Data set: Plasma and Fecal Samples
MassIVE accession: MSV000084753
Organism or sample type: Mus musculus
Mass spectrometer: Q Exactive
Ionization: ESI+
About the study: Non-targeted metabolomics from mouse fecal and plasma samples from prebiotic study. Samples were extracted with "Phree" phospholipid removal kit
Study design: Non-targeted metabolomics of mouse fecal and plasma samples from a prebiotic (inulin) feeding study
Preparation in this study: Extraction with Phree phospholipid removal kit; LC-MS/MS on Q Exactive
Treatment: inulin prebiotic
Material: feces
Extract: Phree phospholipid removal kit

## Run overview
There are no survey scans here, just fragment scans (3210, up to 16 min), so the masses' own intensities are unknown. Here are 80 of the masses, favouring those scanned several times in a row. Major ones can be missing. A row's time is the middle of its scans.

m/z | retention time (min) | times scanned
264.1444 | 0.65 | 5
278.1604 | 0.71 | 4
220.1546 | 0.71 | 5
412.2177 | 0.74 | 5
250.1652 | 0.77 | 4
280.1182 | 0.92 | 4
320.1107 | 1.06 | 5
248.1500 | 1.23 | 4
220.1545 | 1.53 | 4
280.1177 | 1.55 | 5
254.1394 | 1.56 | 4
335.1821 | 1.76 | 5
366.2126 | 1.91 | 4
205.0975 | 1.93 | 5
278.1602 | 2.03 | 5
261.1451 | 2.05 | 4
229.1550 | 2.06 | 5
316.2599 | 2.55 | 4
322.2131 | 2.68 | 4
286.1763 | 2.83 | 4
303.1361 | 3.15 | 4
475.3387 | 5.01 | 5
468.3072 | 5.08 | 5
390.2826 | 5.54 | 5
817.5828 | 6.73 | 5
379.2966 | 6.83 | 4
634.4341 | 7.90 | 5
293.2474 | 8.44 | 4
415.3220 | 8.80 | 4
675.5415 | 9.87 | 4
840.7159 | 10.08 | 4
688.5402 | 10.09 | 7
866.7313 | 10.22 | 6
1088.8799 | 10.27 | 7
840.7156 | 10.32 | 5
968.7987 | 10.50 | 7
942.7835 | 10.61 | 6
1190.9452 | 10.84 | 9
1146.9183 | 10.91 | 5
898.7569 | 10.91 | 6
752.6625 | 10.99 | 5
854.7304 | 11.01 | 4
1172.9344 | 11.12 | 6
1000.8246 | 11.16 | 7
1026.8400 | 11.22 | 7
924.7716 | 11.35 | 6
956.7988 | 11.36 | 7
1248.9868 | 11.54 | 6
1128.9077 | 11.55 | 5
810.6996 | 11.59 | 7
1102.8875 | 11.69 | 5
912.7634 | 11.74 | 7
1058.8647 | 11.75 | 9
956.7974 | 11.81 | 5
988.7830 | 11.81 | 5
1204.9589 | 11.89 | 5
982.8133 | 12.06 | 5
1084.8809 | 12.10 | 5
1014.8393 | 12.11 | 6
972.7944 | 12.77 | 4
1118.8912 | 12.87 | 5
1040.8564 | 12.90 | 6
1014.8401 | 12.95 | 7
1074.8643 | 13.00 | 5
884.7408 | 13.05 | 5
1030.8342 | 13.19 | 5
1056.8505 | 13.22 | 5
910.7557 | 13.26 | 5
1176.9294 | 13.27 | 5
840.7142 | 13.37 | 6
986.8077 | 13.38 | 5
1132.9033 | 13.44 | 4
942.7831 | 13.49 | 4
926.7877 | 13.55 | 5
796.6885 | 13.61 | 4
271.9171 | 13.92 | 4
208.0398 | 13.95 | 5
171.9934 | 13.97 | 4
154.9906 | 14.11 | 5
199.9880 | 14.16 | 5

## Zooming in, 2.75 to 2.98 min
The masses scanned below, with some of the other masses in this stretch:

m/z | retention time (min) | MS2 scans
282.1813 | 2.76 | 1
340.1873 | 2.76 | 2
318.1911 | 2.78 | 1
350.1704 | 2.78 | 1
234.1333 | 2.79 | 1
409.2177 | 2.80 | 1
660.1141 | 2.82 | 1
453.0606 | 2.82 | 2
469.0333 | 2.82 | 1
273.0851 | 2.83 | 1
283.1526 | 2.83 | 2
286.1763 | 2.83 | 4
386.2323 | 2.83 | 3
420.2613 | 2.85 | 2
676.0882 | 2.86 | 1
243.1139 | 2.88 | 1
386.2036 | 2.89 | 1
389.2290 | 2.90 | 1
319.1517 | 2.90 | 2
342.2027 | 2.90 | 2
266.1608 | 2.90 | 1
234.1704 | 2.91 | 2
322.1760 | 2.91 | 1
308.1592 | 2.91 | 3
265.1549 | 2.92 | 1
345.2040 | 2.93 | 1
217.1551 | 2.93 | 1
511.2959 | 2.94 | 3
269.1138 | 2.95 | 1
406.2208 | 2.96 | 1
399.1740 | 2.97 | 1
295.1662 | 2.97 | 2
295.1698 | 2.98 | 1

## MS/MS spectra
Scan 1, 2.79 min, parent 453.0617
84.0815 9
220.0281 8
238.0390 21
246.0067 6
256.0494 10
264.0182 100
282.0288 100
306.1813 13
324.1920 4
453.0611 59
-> Small ions: 84.0815 C5H10N+. Ranked ion formulas (unconfirmed): C18H17N2O10S+, score 0.13. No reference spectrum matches.

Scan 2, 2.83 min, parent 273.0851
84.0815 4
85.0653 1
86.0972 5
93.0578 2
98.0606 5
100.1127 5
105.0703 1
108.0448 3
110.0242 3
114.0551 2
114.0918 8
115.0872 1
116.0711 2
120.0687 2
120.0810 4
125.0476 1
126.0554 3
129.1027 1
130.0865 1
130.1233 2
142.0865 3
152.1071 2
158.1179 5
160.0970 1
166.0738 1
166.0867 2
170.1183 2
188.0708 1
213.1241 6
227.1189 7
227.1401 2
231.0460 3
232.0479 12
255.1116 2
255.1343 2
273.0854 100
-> Ion formula C12H14N2NaO4+; adduct and structure open. This ion alone may not settle the call.

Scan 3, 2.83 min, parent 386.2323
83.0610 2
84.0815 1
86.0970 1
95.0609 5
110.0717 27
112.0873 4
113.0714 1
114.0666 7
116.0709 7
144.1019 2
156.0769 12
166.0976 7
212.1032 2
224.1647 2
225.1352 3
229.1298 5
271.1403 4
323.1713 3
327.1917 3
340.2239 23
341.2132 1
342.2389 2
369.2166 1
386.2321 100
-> Small ions: 166.0976 C8H12N3O+, 156.0769 C6H10N3O2+, 116.0709 C5H10NO2+, 114.0666 C4H8N3O+, 112.0873 C5H10N3+, 110.0717 C5H8N3+, 95.0609 C5H7N2+, 83.0610 C4H7N2+. Possible markers: 110.0717 (histidine immonium). Formula: undetermined. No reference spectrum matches.

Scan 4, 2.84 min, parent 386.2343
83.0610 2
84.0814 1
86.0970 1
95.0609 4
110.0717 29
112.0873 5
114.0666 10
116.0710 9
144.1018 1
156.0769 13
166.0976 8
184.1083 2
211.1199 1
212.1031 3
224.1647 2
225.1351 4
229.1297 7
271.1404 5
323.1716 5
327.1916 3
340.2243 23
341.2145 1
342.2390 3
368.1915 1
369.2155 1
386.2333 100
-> Small ions: 166.0976 C8H12N3O+, 156.0769 C6H10N3O2+, 116.0710 C5H10NO2+, 114.0666 C4H8N3O+, 112.0873 C5H10N3+, 95.0609 C5H7N2+, 83.0610 C4H7N2+. Formula: undetermined. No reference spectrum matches.

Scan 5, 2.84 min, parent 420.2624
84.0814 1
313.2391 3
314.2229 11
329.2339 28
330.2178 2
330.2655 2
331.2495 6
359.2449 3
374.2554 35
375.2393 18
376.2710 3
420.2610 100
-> Formula: undetermined. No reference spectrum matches.

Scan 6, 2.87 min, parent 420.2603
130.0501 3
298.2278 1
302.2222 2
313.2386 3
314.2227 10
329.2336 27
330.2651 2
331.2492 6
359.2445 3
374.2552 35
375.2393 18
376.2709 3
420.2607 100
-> Mass differences fit CH3NO to 375.2393, CH2O2 to 374.2552. Ranked ion formulas (unconfirmed): C20H38NO8+, score 0.68. Under C20H38NO8+: fragments: 376.2709 C19H38NO6+, 375.2393 C19H35O7+, 374.2552 C19H36NO6+, 359.2445 C19H35O6+, 331.2492 C18H35O5+, 330.2651 C18H36NO4+, 329.2336 C18H33O5+, 313.2386 C18H33O4+, 130.0501 C5H8NO3+. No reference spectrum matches.

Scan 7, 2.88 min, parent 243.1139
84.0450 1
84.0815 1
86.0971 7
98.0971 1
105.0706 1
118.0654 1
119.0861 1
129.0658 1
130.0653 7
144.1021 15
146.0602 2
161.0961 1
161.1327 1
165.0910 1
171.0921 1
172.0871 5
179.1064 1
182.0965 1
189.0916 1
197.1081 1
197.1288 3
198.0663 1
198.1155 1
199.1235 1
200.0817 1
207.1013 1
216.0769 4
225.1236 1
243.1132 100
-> Tentative composition C14H15N2O2+. This spectrum alone may not be enough to confirm it.

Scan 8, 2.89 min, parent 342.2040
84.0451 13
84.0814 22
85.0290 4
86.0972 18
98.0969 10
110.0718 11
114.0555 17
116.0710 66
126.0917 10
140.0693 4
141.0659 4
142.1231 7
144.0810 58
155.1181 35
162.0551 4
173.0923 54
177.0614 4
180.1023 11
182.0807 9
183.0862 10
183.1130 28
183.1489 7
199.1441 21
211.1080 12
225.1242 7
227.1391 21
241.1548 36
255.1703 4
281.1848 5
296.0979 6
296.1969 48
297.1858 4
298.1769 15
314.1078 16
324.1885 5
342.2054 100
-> Small ions: 173.0923 C7H13N2O3+, 155.1181 C8H15N2O+, 144.0810 C10H10N+, 142.1231 C8H16NO+, 141.0659 C6H9N2O2+, 126.0917 C7H12NO+, 116.0710 C5H10NO2+, 114.0555 C5H8NO2+, 98.0969 C6H12N+, 86.0972 C5H12N+, 85.0290 C4H5O2+, 84.0814 C5H10N+, 84.0451 C4H6NO+. Possible markers: 86.0972 (leucine or isoleucine immonium), 84.0814 (lysine or pipecolate immonium), 84.0451 (glutamate or glutamine fragment). Ranked ion formulas (unconfirmed): C16H28N3O5+, score 0.30. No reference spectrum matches.

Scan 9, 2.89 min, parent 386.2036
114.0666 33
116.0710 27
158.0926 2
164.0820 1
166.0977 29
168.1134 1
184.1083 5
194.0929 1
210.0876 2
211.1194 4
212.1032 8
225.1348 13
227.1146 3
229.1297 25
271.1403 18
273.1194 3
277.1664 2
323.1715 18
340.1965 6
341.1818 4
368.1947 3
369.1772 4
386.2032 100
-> C16H28N5O6+; most likely C16H27N5O6 as [M+H]+. No structure assigned. Confidence 0.84. Likely class: Carboxylic acids and derivatives.
Fragment ions: 386.2032: precursor; 369.1772: C16H25N4O6+ (NH3 lost); 368.1947: C16H26N5O5+ (H2O lost); 341.1818: C15H25N4O5+ (CH3NO lost); 323.1715: C15H23N4O4+ (CH5NO2 lost); 273.1194: C10H17N4O5+; 271.1403: C11H19N4O4+; 229.1297: C9H17N4O3+; 227.1146: C9H15N4O3+; 212.1032: C9H14N3O3+; 211.1194: C9H15N4O2+; 210.0876: C9H12N3O3+; 194.0929: C9H12N3O2+; 184.1083: C8H14N3O2+; 168.1134: C8H14N3O+; 166.0977: C8H12N3O+; 164.0820: C8H10N3O+; 158.0926: C6H12N3O2+; 116.0710: C5H10NO2+; 114.0666: C4H8N3O+

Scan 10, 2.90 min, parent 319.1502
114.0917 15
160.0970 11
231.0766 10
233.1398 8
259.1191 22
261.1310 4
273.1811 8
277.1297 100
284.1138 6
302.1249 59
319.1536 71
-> Tentative composition C14H19N6O3+. This scan alone may not settle the call. Confidence 0.75.
Fragment ions: 319.1536: precursor; 302.1249: C14H16N5O3+ (NH3 lost); 284.1138: C14H14N5O2+ (H2O + NH3 lost); 277.1297: C13H17N4O3+ (CH2N2 lost); 259.1191: C13H15N4O2+ (CH4N2O lost); 233.1398: C12H17N4O+ (C2H2N2O2 lost); 231.0766: C12H11N2O3+ (C2H8N4 lost); 160.0970: C7H14NO3+; 114.0917: C6H12NO+

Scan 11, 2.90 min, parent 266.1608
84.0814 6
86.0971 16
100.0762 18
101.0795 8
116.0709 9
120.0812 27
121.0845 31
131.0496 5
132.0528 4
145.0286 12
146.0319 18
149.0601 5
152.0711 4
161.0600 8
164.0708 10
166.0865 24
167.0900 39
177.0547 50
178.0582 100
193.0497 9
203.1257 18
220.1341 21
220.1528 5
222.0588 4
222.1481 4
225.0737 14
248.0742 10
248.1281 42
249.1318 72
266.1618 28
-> Mass differences fit C6H12O6 to 86.0971. Small ions: 116.0709 C5H10NO2+, 100.0762 C5H10NO+, 86.0971 C5H12N+, 84.0814 C5H10N+. Possible markers: 86.0971 (leucine or isoleucine immonium). Formula: undetermined. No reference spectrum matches.

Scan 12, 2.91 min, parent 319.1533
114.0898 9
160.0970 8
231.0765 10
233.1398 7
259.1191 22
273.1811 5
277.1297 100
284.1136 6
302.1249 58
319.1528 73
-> Tentative composition C14H19N6O3+. Confidence 0.77.
Fragment ions: 319.1528: precursor; 302.1249: C14H16N5O3+ (NH3 lost); 284.1136: C14H14N5O2+ (H2O + NH3 lost); 277.1297: C13H17N4O3+ (CH2N2 lost); 259.1191: C13H15N4O2+ (CH4N2O lost); 233.1398: C12H17N4O+ (C2H2N2O2 lost); 231.0765: C12H11N2O3+ (C2H8N4 lost); 160.0970: C7H14NO3+

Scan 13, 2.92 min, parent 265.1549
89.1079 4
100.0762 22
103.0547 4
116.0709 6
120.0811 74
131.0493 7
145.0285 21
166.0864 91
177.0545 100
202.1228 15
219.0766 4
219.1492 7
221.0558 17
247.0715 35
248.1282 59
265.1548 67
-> Tentatively 2-(5-aminopentanoylamino)-3-phenylpropanoic acid, NCCCCC(=O)NC(Cc1ccccc1)C(=O)O (C14H20N2O3, [M+H]+). Confidence 0.54.
Candidates for C14H20N2O3 [M+H]+, with the chance of each: 0.54 2-(5-aminopentanoylamino)-3-phenylpropanoic acid, NCCCCC(=O)NC(Cc1ccccc1)C(=O)O; 0.46 none of these
Fragment ions: 265.1548: precursor; 248.1282: C14H18NO3+ (NH3 lost); 219.1492: C13H19N2O+ (CH2O2 lost); 202.1228: C13H16NO+ (CH5NO2 lost); 177.0545: C10H9O3+ (C4H12N2 lost); 166.0864: C9H12NO2+ (C5H9NO lost); 145.0285: C9H5O2+; 131.0493: C9H7O+; 120.0811: C8H10N+; 116.0709: C5H10NO2+; 103.0547: C8H7+; 100.0762: C5H10NO+; 89.1079: C4H13N2+

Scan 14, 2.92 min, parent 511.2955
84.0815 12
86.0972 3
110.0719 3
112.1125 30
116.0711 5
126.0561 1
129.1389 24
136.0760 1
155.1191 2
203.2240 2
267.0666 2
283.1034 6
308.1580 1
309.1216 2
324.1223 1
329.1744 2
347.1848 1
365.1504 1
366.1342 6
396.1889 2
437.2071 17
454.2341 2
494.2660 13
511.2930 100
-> Small ions: 129.1389 C7H17N2+, 116.0711 C5H10NO2+, 112.1125 C7H14N+, 86.0972 C5H12N+, 84.0815 C5H10N+. Possible markers: 84.0815 (lysine or pipecolate immonium). Formula: undetermined. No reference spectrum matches.

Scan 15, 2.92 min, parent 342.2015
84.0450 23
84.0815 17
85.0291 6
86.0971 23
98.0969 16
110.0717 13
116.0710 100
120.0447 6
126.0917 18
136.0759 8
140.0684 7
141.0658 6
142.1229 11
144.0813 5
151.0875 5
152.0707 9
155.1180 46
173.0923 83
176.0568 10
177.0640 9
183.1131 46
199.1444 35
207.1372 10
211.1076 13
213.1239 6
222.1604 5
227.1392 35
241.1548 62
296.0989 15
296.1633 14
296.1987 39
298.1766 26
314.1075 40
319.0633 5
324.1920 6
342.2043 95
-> Ranked ion formulas (unconfirmed): C16H28N3O5+, score 0.71. The first would be C16H27N3O5 as [M+H]+. Under C16H28N3O5+: assigned ions: 324.1920 C16H26N3O4+, 298.1766 C14H24N3O4+, 296.1987 C15H26N3O3+, 241.1548 C12H21N2O3+, 227.1392 C11H19N2O3+, 222.1604 C12H20N3O+, 213.1239 C10H17N2O3+, 211.1076 C10H15N2O3+, 199.1444 C10H19N2O2+, 183.1131 C9H15N2O2+, 173.0923 C7H13N2O3+, 155.1180 C8H15N2O+, 152.0707 C8H10NO2+, 151.0875 C8H11N2O+, 144.0813 C10H10N+, 142.1229 C8H16NO+, 141.0658 C6H9N2O2+, 136.0759 C8H10NO+, 126.0917 C7H12NO+, 120.0447 C7H6NO+, 116.0710 C5H10NO2+, 110.0717 C5H8N3+, 98.0969 C6H12N+, 86.0971 C5H12N+, 85.0291 C4H5O2+, 84.0815 C5H10N+, 84.0450 C4H6NO+. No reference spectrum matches.

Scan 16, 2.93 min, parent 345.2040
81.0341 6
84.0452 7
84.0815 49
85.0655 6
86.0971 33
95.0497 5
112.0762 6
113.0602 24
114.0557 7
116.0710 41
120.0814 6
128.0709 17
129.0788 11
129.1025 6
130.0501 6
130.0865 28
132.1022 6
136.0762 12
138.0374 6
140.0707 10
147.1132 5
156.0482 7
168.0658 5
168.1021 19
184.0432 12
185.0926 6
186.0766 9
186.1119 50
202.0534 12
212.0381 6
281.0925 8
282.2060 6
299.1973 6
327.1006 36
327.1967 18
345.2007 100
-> Tentative composition C16H29N2O6+. Confidence 0.78.
Fragment ions: 345.2007: precursor; 299.1973: C15H27N2O4+ (CH2O2 lost); 186.1119: C9H16NO3+; 186.0766: C8H12NO4+; 185.0926: C8H13N2O3+; 168.1021: C9H14NO2+; 168.0658: C8H10NO3+; 147.1132: C6H15N2O2+; 140.0707: C7H10NO2+; 136.0762: C8H10NO+; 132.1022: C6H14NO2+; 130.0865: C6H12NO2+; 130.0501: C5H8NO3+; 129.1025: C6H13N2O+; 128.0709: C6H10NO2+; 120.0814: C8H10N+; 116.0710: C5H10NO2+; 114.0557: C5H8NO2+; 113.0602: C6H9O2+; 112.0762: C6H10NO+; 95.0497: C6H7O+; 86.0971: C5H12N+; 85.0655: C5H9O+; 84.0815: C5H10N+; 84.0452: C4H6NO+; 81.0341: C5H5O+

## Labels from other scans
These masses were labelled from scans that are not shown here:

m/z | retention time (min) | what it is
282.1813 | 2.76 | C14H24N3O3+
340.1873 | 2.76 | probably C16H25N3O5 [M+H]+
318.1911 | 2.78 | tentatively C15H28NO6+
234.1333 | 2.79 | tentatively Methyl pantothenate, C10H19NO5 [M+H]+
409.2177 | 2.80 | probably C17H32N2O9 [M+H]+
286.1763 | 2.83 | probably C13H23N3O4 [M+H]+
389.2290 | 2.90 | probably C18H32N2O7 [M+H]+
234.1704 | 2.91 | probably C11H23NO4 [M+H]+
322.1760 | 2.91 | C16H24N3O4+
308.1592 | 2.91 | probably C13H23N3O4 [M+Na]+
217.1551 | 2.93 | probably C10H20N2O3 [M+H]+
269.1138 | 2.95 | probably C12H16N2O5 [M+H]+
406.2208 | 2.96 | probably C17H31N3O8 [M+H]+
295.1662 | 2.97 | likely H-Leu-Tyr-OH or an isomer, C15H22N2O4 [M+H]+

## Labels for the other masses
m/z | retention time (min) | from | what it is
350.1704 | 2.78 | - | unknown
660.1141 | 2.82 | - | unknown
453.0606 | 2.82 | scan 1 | unknown
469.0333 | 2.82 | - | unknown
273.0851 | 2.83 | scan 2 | probably C12H14N2NaO4+
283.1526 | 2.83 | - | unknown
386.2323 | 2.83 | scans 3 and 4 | unknown
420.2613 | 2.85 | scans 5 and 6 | unknown
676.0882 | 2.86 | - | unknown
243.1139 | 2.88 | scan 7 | tentatively C14H15N2O2+
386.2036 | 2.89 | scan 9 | probably C16H27N5O6 [M+H]+
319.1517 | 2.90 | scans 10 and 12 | tentatively C14H19N6O3+
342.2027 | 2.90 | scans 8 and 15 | unknown
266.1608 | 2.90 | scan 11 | unknown
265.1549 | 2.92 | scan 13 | tentatively 2-(5-aminopentanoylamino)-3-phenylpropanoic acid, C14H20N2O3 [M+H]+
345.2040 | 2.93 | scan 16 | tentatively C16H29N2O6+
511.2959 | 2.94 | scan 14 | unknown
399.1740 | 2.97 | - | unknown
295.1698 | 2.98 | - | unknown